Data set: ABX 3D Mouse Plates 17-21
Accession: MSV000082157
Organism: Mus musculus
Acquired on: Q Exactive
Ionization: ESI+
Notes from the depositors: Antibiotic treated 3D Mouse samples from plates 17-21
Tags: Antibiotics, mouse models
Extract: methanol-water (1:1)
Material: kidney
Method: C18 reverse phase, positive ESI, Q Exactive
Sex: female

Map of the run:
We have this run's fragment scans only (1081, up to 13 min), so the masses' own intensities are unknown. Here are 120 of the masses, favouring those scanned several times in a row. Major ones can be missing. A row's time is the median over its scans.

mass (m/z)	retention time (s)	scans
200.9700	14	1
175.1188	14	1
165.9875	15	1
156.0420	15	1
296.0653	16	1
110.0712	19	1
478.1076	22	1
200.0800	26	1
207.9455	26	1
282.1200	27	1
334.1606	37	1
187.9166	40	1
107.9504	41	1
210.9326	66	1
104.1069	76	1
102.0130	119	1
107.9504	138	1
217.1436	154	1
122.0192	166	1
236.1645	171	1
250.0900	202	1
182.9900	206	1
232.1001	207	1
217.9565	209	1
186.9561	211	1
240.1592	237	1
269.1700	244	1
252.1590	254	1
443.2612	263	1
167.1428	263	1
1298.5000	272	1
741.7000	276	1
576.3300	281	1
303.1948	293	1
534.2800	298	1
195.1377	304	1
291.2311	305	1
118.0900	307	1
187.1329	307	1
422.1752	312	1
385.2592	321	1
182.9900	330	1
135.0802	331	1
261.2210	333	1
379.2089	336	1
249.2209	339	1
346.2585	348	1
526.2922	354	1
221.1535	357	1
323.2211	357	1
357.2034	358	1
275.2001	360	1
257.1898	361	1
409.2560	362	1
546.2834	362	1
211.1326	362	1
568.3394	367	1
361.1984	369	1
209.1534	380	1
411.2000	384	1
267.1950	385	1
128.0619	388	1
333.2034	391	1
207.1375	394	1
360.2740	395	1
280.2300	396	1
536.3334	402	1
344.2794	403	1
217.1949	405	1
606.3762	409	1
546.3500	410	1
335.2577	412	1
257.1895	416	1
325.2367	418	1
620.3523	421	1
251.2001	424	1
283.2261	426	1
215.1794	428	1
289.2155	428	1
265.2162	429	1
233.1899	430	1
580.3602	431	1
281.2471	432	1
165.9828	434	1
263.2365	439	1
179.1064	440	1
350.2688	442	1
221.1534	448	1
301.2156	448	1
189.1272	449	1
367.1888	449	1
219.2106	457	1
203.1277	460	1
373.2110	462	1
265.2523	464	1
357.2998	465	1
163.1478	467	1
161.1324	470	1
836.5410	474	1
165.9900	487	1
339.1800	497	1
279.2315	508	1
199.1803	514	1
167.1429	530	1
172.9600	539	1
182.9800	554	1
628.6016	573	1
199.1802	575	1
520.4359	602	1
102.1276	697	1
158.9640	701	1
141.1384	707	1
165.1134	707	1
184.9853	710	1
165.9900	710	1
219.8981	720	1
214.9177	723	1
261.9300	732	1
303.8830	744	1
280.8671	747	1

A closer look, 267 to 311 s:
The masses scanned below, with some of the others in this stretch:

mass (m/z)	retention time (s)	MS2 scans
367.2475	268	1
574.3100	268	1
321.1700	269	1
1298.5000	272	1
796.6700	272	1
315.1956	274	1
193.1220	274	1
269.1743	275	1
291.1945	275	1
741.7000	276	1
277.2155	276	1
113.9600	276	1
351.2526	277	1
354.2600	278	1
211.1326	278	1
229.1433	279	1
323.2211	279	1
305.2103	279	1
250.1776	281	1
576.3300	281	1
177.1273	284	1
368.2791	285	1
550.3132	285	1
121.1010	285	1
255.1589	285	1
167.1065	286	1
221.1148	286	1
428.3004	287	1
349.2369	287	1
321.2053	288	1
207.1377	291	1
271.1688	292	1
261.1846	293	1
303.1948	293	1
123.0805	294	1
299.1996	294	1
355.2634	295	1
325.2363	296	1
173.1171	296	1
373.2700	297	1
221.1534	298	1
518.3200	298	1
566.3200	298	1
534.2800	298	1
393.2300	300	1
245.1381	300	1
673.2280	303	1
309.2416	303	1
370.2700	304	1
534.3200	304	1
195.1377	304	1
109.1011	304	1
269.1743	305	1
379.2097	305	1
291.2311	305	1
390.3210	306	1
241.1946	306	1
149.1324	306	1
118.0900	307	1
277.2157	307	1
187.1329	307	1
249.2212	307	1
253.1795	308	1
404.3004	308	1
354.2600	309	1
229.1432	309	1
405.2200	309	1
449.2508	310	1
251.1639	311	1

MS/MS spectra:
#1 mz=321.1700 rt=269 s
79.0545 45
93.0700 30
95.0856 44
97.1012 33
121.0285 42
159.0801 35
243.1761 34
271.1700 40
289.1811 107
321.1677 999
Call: Best ion formula, uncertain: C18H25O5+.
Fragment ions: m/z 79.0545 C6H7+; m/z 93.0700 C7H9+; m/z 95.0856 C7H11+; m/z 97.1012 C7H13+; m/z 121.0285 C7H5O2+; m/z 159.0801 C11H11O+ loss of C7H14O4; m/z 321.1677 precursor

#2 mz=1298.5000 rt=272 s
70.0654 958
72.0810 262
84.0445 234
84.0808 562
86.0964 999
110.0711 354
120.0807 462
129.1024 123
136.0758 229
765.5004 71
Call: Low-mass fragments fit 136.0758 C8H10NO+, 129.1024 C6H13N2O+, 120.0807 C8H10N+, 110.0711 C5H8N3+, 86.0964 C5H12N+, 84.0808 C5H10N+, 84.0445 C4H6NO+, 72.0810 C4H10N+, 70.0654 C4H8N+.

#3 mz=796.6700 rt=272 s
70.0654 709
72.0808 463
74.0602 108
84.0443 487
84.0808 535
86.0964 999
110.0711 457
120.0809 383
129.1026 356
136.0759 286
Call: Low-mass fragments fit 136.0759 C8H10NO+, 129.1026 C6H13N2O+, 120.0809 C8H10N+, 110.0711 C5H8N3+, 86.0964 C5H12N+, 84.0808 C5H10N+, 84.0443 C4H6NO+, 74.0602 C3H8NO+, 72.0808 C4H10N+, 70.0654 C4H8N+.

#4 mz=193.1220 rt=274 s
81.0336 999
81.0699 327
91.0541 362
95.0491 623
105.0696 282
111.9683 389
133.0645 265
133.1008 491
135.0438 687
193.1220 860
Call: Ion formula C12H17O2+; adduct and structure open.
Fragment ions: m/z 81.0336 C5H5O+ loss of C7H12O; m/z 81.0699 C6H9+ loss of C6H8O2; m/z 91.0541 C7H7+ loss of C5H10O2; m/z 95.0491 C6H7O+ loss of C6H10O; m/z 105.0696 C8H9+ loss of C4H8O2; m/z 133.0645 C9H9O+ loss of C3H8O; m/z 133.1008 C10H13+ loss of C2H4O2; m/z 135.0438 C8H7O2+ loss of C4H10; m/z 193.1220 precursor

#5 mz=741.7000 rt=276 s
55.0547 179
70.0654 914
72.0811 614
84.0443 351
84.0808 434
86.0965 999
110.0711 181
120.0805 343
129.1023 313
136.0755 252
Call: Formula candidates: C52H89N2+, score 0.23. Low-mass fragments fit 136.0755 C8H10NO+, 129.1023 C6H13N2O+, 120.0805 C8H10N+, 110.0711 C5H8N3+, 86.0965 C5H12N+, 84.0808 C5H10N+, 84.0443 C4H6NO+, 72.0811 C4H10N+, 70.0654 C4H8N+, 55.0547 C4H7+.

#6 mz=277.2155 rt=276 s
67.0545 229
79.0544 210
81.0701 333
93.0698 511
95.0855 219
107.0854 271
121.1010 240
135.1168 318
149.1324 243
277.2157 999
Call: Ion formula C18H29O2+; adduct and structure open.
Fragment ions: m/z 67.0545 C5H7+; m/z 79.0544 C6H7+ loss of C12H22O2; m/z 81.0701 C6H9+ loss of C12H20O2; m/z 93.0698 C7H9+ loss of C11H20O2; m/z 95.0855 C7H11+ loss of C11H18O2; m/z 107.0854 C8H11+ loss of C10H18O2; m/z 121.1010 C9H13+ loss of C9H16O2; m/z 135.1168 C10H15+ loss of C8H14O2; m/z 149.1324 C11H17+ loss of C7H12O2; m/z 277.2157 precursor

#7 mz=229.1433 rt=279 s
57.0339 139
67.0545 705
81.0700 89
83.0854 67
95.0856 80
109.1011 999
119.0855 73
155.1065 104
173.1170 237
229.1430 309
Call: Ion C12H21O4+, likely [M+H]+ of C12H20O4; structure open.
Fragment ions: m/z 57.0339 C3H5O+ loss of C9H16O3; m/z 67.0545 C5H7+ loss of C7H14O4; m/z 81.0700 C6H9+ loss of C6H12O4; m/z 83.0854 C6H11+ loss of C6H10O4; m/z 95.0856 C7H11+ loss of C5H10O4; m/z 109.1011 C8H13+ loss of C4H8O4; m/z 119.0855 C9H11+; m/z 155.1065 C9H15O2+ loss of C3H6O2; m/z 173.1170 C9H17O3+ loss of C3H4O; m/z 229.1430 precursor

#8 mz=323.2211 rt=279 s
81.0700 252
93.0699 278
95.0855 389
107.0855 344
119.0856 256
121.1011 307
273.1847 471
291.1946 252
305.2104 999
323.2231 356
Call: Ion formula C19H31O4+; adduct and structure open.
Fragment ions: m/z 81.0700 C6H9+; m/z 93.0699 C7H9+; m/z 95.0855 C7H11+; m/z 107.0855 C8H11+; m/z 119.0856 C9H11+; m/z 121.1011 C9H13+; m/z 273.1847 C18H25O2+; m/z 291.1946 C18H27O3+ loss of CH4O; m/z 305.2104 C19H29O3+ loss of H2O; m/z 323.2231 precursor

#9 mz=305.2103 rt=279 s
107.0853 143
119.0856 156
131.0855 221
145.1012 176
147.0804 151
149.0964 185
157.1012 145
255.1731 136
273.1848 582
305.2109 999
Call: Ion formula C19H29O3+; adduct and structure open.
Fragment ions: m/z 107.0853 C8H11+ loss of C11H18O3; m/z 119.0856 C9H11+ loss of C10H18O3; m/z 131.0855 C10H11+ loss of C9H18O3; m/z 145.1012 C11H13+ loss of C8H16O3; m/z 147.0804 C10H11O+ loss of C9H18O2; m/z 149.0964 C10H13O+ loss of C9H16O2; m/z 157.1012 C12H13+ loss of C7H16O3; m/z 273.1848 C18H25O2+ loss of CH4O; m/z 305.2109 precursor

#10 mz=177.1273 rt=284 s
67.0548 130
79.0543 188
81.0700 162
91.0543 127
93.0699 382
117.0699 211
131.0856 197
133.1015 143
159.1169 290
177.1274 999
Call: Ion formula C12H17O+; adduct and structure open.
Fragment ions: m/z 67.0548 C5H7+ loss of C7H10O; m/z 79.0543 C6H7+ loss of C6H10O; m/z 81.0700 C6H9+ loss of C6H8O; m/z 91.0543 C7H7+ loss of C5H10O; m/z 93.0699 C7H9+ loss of C5H8O; m/z 117.0699 C9H9+ loss of C3H8O; m/z 131.0856 C10H11+ loss of C2H6O; m/z 133.1015 C10H13+ loss of C2H4O; m/z 159.1169 C12H15+ loss of H2O; m/z 177.1274 precursor

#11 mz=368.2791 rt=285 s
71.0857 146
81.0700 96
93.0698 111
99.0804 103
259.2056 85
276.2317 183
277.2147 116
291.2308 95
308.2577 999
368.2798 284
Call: Ion formula C21H38NO4+; adduct and structure open.
Fragment ions: m/z 71.0857 C5H11+; m/z 81.0700 C6H9+; m/z 93.0698 C7H9+; m/z 99.0804 C6H11O+; m/z 259.2056 C18H27O+; m/z 276.2317 C18H30NO+ loss of C3H8O3; m/z 291.2308 C19H31O2+ loss of C2H7NO2; m/z 308.2577 C19H34NO2+ loss of C2H4O2; m/z 368.2798 precursor

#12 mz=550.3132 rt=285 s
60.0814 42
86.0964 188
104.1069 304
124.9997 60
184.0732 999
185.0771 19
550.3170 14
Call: Ion formula C26H49NO9P+; adduct and structure open.
Fragment ions: m/z 60.0814 C3H10N+; m/z 86.0964 C5H12N+; m/z 104.1069 C5H14NO+; m/z 124.9997 C2H6O4P+; m/z 184.0732 C5H15NO4P+; m/z 550.3170 precursor

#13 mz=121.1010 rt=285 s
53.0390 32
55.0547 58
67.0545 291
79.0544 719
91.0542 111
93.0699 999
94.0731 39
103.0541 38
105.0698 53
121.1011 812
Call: Ion formula C9H13+; adduct and structure open.
Fragment ions: m/z 55.0547 C4H7+ loss of C5H6; m/z 67.0545 C5H7+ loss of C4H6; m/z 79.0544 C6H7+ loss of C3H6; m/z 91.0542 C7H7+ loss of C2H6; m/z 93.0699 C7H9+ loss of C2H4; m/z 105.0698 C8H9+ loss of CH4; m/z 121.1011 precursor

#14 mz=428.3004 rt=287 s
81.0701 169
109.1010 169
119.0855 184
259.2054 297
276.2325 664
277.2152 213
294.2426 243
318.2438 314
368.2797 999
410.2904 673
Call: Ion formula C23H42NO6+; adduct and structure open.
Fragment ions: m/z 81.0701 C6H9+; m/z 109.1010 C8H13+; m/z 119.0855 C9H11+; m/z 276.2325 C18H30NO+ loss of C5H12O5; m/z 277.2152 C18H29O2+ loss of C5H13NO4; m/z 294.2426 C18H32NO2+ loss of C5H10O4; m/z 368.2797 C21H38NO4+ loss of C2H4O2; m/z 410.2904 C23H40NO5+ loss of H2O

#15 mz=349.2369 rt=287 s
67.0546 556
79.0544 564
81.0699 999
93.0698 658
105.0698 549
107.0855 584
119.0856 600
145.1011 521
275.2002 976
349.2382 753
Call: Ion formula C21H33O4+; adduct and structure open.
Fragment ions: m/z 67.0546 C5H7+; m/z 79.0544 C6H7+; m/z 81.0699 C6H9+; m/z 93.0698 C7H9+; m/z 105.0698 C8H9+; m/z 107.0855 C8H11+; m/z 119.0856 C9H11+; m/z 145.1011 C11H13+; m/z 275.2002 C18H27O2+ loss of C3H6O2; m/z 349.2382 precursor

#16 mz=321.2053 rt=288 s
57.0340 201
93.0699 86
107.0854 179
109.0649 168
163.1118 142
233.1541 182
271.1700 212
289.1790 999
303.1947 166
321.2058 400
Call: Ion formula C19H29O4+; adduct and structure open.
Fragment ions: m/z 57.0340 C3H5O+; m/z 93.0699 C7H9+; m/z 107.0854 C8H11+; m/z 109.0649 C7H9O+; m/z 163.1118 C11H15O+ loss of C8H14O3; m/z 233.1541 C15H21O2+ loss of C4H8O2; m/z 271.1700 C18H23O2+; m/z 289.1790 C18H25O3+ loss of CH4O; m/z 303.1947 C19H27O3+ loss of H2O; m/z 321.2058 precursor

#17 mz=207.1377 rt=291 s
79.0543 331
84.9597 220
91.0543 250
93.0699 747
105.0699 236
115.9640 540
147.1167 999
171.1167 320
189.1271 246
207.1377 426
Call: Ion formula C13H19O2+; adduct and structure open.
Fragment ions: m/z 79.0543 C6H7+ loss of C7H12O2; m/z 91.0543 C7H7+ loss of C6H12O2; m/z 93.0699 C7H9+ loss of C6H10O2; m/z 105.0699 C8H9+ loss of C5H10O2; m/z 147.1167 C11H15+ loss of C2H4O2; m/z 171.1167 C13H15+ loss of 2 H2O; m/z 189.1271 C13H17O+ loss of H2O; m/z 207.1377 precursor

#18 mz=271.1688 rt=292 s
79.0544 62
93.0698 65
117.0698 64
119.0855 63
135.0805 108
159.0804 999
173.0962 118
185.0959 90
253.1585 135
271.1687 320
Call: Ion formula C18H23O2+; adduct and structure open.
Fragment ions: m/z 79.0544 C6H7+ loss of C12H16O2; m/z 93.0698 C7H9+ loss of C11H14O2; m/z 117.0698 C9H9+ loss of C9H14O2; m/z 119.0855 C9H11+ loss of C9H12O2; m/z 135.0805 C9H11O+ loss of C9H12O; m/z 159.0804 C11H11O+ loss of C7H12O; m/z 173.0962 C12H13O+ loss of C6H10O; m/z 185.0959 C13H13O+ loss of C5H10O; m/z 253.1585 C18H21O+ loss of H2O; m/z 271.1687 precursor

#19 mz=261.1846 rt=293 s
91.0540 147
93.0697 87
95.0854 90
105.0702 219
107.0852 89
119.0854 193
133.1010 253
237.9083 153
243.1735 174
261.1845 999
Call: Ion formula C17H25O2+; adduct and structure open.
Fragment ions: m/z 91.0540 C7H7+ loss of C10H18O2; m/z 93.0697 C7H9+ loss of C10H16O2; m/z 95.0854 C7H11+ loss of C10H14O2; m/z 105.0702 C8H9+ loss of C9H16O2; m/z 107.0852 C8H11+ loss of C9H14O2; m/z 119.0854 C9H11+ loss of C8H14O2; m/z 133.1010 C10H13+ loss of C7H12O2; m/z 243.1735 C17H23O+ loss of H2O; m/z 261.1845 precursor

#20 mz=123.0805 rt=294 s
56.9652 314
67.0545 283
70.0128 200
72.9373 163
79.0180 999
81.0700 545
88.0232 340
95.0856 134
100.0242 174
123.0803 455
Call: Ion C8H11O+, likely [M+H]+ of C8H10O; structure open. Class: Benzene and substituted derivatives.
Possible structures for C8H10O [M+H]+ (probability): 4-Methylbenzyl alcohol, Cc1ccc(CO)cc1, p=9%; Benzyl methyl ether, COCc1ccccc1, p=6%; 1-Phenylethanol, CC(O)c1ccccc1, p=5%; 2-Methylbenzyl alcohol, Cc1ccccc1CO, p=5%; 2-Phenylethanol, OCCc1ccccc1, p=4%; something else, p=71%
Fragment ions: m/z 67.0545 C5H7+ loss of C3H4O; m/z 79.0180 C5H3O+ loss of C3H8; m/z 81.0700 C6H9+ loss of C2H2O; m/z 95.0856 C7H11+ loss of CO; m/z 123.0803 precursor

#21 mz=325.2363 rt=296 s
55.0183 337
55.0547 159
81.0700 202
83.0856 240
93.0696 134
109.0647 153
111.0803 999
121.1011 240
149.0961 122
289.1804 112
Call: Ion formula C19H33O4+; adduct and structure open.
Fragment ions: m/z 55.0183 C3H3O+; m/z 55.0547 C4H7+; m/z 81.0700 C6H9+; m/z 83.0856 C6H11+; m/z 93.0696 C7H9+; m/z 109.0647 C7H9O+; m/z 111.0803 C7H11O+; m/z 121.1011 C9H13+; m/z 149.0961 C10H13O+ loss of C9H20O3

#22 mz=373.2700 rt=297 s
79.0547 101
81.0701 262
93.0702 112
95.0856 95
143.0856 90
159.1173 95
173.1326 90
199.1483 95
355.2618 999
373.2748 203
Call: Formula candidates: C22H38NaO3+, score 0.12. Low-mass fragments fit 173.1326 C13H17+, 159.1173 C12H15+, 143.0856 C11H11+, 95.0856 C7H11+, 93.0702 C7H9+, 81.0701 C6H9+, 79.0547 C6H7+.

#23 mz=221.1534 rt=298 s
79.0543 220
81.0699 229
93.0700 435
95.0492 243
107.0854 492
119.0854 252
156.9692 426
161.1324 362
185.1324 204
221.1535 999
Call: Ion formula C14H21O2+; adduct and structure open.
Fragment ions: m/z 79.0543 C6H7+ loss of C8H14O2; m/z 81.0699 C6H9+ loss of C8H12O2; m/z 93.0700 C7H9+ loss of C7H12O2; m/z 95.0492 C6H7O+ loss of C8H14O; m/z 107.0854 C8H11+ loss of C6H10O2; m/z 119.0854 C9H11+ loss of C5H10O2; m/z 161.1324 C12H17+ loss of C2H4O2; m/z 185.1324 C14H17+ loss of 2 H2O; m/z 221.1535 precursor

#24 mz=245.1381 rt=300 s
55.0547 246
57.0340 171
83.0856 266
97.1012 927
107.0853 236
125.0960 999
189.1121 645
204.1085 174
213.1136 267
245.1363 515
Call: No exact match. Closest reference: Diethyl 2-methyl-3-oxosuccinate, CCOC(=O)C(=O)C(C)C(=O)OCC ([M+H]+ 203.0914), shifted by +42.0470 (+C3H6). Ion C12H21O5+, neutral C12H20O5. The scaffold is a hypothesis.
Fragment ions: m/z 55.0547 C4H7+ loss of C8H14O5; m/z 57.0340 C3H5O+ loss of C9H16O4; m/z 83.0856 C6H11+ loss of C6H10O5; m/z 97.1012 C7H13+ loss of C5H8O5; m/z 107.0853 C8H11+ loss of C4H10O5; m/z 125.0960 C8H13O+ loss of C4H8O4; m/z 189.1121 C9H17O4+ loss of C3H4O; m/z 245.1363 precursor

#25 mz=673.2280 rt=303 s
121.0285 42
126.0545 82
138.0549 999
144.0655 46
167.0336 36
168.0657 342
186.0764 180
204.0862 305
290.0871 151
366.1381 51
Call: Ion formula C25H41N2O19+; adduct and structure open. Class: Organooxygen compounds.
Possible structures for C25H42N2O20 [M+H-H2O]+ (probability): beta-Neup5Gc-(2->6)-Galp-(1->4)-GlcpNAc, CC(=O)NC1C(O)OC(CO)C(OC2OC(COC3(C(=O)O)CC(O)C(NC(=O)CO)C(C(O)C(O)CO)O3)C(O)C(O)C2O)C1O, p=9%; alpha-Neup5Gc-(2->3)-Galp-(1->4)-GlcNAcp, CC(=O)NC1C(O)OC(CO)C(OC2OC(CO)C(O)C(OC3(C(=O)O)CC(O)C(NC(=O)CO)C(C(O)C(O)CO)O3)C2O)C1O, p=4%; something else, p=87%
Fragment ions: m/z 121.0285 C7H5O2+; m/z 126.0545 C6H8NO2+; m/z 138.0549 C7H8NO2+; m/z 144.0655 C6H10NO3+; m/z 168.0657 C8H10NO3+; m/z 186.0764 C8H12NO4+; m/z 204.0862 C8H14NO5+; m/z 290.0871 C11H16NO8+; m/z 366.1381 C14H24NO10+

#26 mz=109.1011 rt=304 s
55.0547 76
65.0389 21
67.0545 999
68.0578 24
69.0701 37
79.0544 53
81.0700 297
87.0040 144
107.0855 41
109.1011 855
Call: Ion formula C8H13+; adduct and structure open.
Fragment ions: m/z 55.0547 C4H7+ loss of C4H6; m/z 67.0545 C5H7+ loss of C3H6; m/z 79.0544 C6H7+ loss of C2H6; m/z 81.0700 C6H9+ loss of C2H4; m/z 109.1011 precursor

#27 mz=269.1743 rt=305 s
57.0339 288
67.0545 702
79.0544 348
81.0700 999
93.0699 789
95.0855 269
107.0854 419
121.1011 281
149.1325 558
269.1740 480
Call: Ion formula C15H25O4+; adduct and structure open.
Fragment ions: m/z 57.0339 C3H5O+; m/z 67.0545 C5H7+; m/z 79.0544 C6H7+ loss of C9H18O4; m/z 81.0700 C6H9+ loss of C9H16O4; m/z 93.0699 C7H9+ loss of C8H16O4; m/z 95.0855 C7H11+ loss of C8H14O4; m/z 107.0854 C8H11+ loss of C7H14O4; m/z 121.1011 C9H13+ loss of C6H12O4; m/z 149.1325 C11H17+ loss of C4H8O4; m/z 269.1740 precursor

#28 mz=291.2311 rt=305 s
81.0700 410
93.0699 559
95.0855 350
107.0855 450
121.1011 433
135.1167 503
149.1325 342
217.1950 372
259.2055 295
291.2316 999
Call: Ion formula C19H31O2+; adduct and structure open. Class: Fatty Acyls.
Fragment ions: m/z 81.0700 C6H9+; m/z 93.0699 C7H9+ loss of C12H22O2; m/z 95.0855 C7H11+ loss of C12H20O2; m/z 107.0855 C8H11+ loss of C11H20O2; m/z 121.1011 C9H13+ loss of C10H18O2; m/z 135.1167 C10H15+ loss of C9H16O2; m/z 149.1325 C11H17+ loss of C8H14O2; m/z 217.1950 C16H25+ loss of C3H6O2; m/z 259.2055 C18H27O+ loss of CH4O; m/z 291.2316 precursor

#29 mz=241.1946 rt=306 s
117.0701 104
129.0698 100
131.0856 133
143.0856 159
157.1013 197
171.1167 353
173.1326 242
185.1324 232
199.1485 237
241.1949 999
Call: Ion formula C18H25+; adduct and structure open.
Fragment ions: m/z 117.0701 C9H9+ loss of C9H16; m/z 129.0698 C10H9+ loss of C8H16; m/z 131.0856 C10H11+ loss of C8H14; m/z 143.0856 C11H11+ loss of C7H14; m/z 157.1013 C12H13+ loss of C6H12; m/z 171.1167 C13H15+ loss of C5H10; m/z 173.1326 C13H17+ loss of C5H8; m/z 185.1324 C14H17+ loss of C4H8; m/z 199.1485 C15H19+ loss of C3H6; m/z 241.1949 precursor

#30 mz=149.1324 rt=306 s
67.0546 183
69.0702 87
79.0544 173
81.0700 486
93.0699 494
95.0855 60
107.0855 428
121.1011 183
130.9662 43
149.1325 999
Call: Ion formula C11H17+; adduct and structure open. Possibly formed in the source.
Fragment ions: m/z 67.0546 C5H7+ loss of C6H10; m/z 69.0702 C5H9+ loss of C6H8; m/z 79.0544 C6H7+ loss of C5H10; m/z 81.0700 C6H9+ loss of C5H8; m/z 93.0699 C7H9+ loss of C4H8; m/z 95.0855 C7H11+ loss of C4H6; m/z 107.0855 C8H11+ loss of C3H6; m/z 121.1011 C9H13+ loss of C2H4; m/z 149.1325 precursor

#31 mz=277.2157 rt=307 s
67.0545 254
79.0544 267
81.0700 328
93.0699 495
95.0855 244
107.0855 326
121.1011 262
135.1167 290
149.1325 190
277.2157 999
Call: Ion formula C18H29O2+; adduct and structure open.
Fragment ions: m/z 67.0545 C5H7+; m/z 79.0544 C6H7+ loss of C12H22O2; m/z 81.0700 C6H9+ loss of C12H20O2; m/z 93.0699 C7H9+ loss of C11H20O2; m/z 95.0855 C7H11+ loss of C11H18O2; m/z 107.0855 C8H11+ loss of C10H18O2; m/z 121.1011 C9H13+ loss of C9H16O2; m/z 135.1167 C10H15+ loss of C8H14O2; m/z 149.1325 C11H17+ loss of C7H12O2; m/z 277.2157 precursor

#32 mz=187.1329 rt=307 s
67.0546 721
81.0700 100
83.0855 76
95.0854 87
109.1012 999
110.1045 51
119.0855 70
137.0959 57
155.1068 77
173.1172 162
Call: Ion C10H19O3+, likely [M+H]+ of C10H18O3; structure open.
Possible structures for C10H18O3 [M+H]+ (probability): Methyl 9-oxononanoate, COC(=O)CCCCCCCC=O, p=18%; something else, p=82%
Fragment ions: m/z 67.0546 C5H7+ loss of C5H12O3; m/z 81.0700 C6H9+ loss of C4H10O3; m/z 83.0855 C6H11+ loss of C4H8O3; m/z 95.0854 C7H11+ loss of C3H8O3; m/z 109.1012 C8H13+ loss of C2H6O3; m/z 119.0855 C9H11+; m/z 137.0959 C9H13O+; m/z 155.1068 C9H15O2+ loss of CH4O; m/z 173.1172 C9H17O3+ loss of CH2

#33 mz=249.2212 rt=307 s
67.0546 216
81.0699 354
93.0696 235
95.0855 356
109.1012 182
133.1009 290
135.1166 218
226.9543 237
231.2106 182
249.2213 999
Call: Ion formula C17H29O+; adduct and structure open.
Fragment ions: m/z 67.0546 C5H7+ loss of C12H22O; m/z 81.0699 C6H9+ loss of C11H20O; m/z 93.0696 C7H9+ loss of C10H20O; m/z 95.0855 C7H11+ loss of C10H18O; m/z 109.1012 C8H13+ loss of C9H16O; m/z 133.1009 C10H13+ loss of C7H16O; m/z 135.1166 C10H15+ loss of C7H14O; m/z 231.2106 C17H27+ loss of H2O; m/z 249.2213 precursor

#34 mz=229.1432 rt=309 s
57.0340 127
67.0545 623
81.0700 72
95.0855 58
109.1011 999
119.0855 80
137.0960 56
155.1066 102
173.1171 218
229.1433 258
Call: Ion C12H21O4+, likely [M+H]+ of C12H20O4; structure open.
Fragment ions: m/z 57.0340 C3H5O+ loss of C9H16O3; m/z 67.0545 C5H7+ loss of C7H14O4; m/z 81.0700 C6H9+ loss of C6H12O4; m/z 95.0855 C7H11+ loss of C5H10O4; m/z 109.1011 C8H13+ loss of C4H8O4; m/z 119.0855 C9H11+; m/z 137.0960 C9H13O+ loss of C3H8O3; m/z 155.1066 C9H15O2+ loss of C3H6O2; m/z 173.1171 C9H17O3+ loss of C3H4O; m/z 229.1433 precursor

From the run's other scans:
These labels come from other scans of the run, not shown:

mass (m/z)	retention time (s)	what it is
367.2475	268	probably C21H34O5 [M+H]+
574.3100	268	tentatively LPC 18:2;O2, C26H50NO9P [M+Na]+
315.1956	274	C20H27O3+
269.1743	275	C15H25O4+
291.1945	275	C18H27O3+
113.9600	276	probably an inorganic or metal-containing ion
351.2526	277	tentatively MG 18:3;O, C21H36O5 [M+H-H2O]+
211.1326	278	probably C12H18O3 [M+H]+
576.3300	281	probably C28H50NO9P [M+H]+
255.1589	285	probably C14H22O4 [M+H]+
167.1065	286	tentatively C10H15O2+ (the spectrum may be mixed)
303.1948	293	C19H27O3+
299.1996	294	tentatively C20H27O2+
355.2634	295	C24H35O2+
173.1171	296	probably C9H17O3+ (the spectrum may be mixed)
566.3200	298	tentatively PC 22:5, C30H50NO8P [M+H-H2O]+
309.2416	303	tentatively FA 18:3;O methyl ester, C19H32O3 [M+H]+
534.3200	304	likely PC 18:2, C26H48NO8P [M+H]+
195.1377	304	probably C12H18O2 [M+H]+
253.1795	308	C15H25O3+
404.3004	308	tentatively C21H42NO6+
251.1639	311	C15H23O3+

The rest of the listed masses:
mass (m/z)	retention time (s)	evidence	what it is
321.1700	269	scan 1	tentatively C18H25O5+
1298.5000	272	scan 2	unknown
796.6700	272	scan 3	unknown
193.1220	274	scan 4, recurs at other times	C12H17O2+ (perhaps background, or a peak's tail)
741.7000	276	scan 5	unknown
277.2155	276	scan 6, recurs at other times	C18H29O2+ (perhaps background, or a peak's tail)
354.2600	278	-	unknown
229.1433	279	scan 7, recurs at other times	probably C12H20O4 [M+H]+ (perhaps background, or a peak's tail)
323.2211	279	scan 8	C19H31O4+
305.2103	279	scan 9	C19H29O3+
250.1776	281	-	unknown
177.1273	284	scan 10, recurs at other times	C12H17O+ (perhaps background, or a peak's tail)
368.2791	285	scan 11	C21H38NO4+
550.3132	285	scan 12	C26H49NO9P+
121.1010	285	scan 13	C9H13+
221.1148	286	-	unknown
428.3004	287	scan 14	C23H42NO6+
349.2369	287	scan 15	C21H33O4+
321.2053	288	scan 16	C19H29O4+
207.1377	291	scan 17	C13H19O2+
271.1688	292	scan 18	C18H23O2+
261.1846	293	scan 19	C17H25O2+
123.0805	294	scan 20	probably C8H10O [M+H]+
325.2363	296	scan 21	C19H33O4+
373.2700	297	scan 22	unknown
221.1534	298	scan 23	C14H21O2+
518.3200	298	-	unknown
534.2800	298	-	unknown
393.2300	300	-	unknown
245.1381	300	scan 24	probably C12H20O5 [M+H]+
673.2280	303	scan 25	C25H41N2O19+
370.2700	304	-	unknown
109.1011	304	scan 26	C8H13+
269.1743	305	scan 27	C15H25O4+
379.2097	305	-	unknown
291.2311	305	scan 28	C19H31O2+
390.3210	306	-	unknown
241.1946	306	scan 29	C18H25+
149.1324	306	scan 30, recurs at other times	C11H17+ (perhaps background, or a peak's tail)
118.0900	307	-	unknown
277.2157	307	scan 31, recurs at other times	C18H29O2+ (perhaps background, or a peak's tail)
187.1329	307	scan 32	probably C10H18O3 [M+H]+
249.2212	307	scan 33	C17H29O+
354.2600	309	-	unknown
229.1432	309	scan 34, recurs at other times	probably C12H20O4 [M+H]+ (perhaps background, or a peak's tail)
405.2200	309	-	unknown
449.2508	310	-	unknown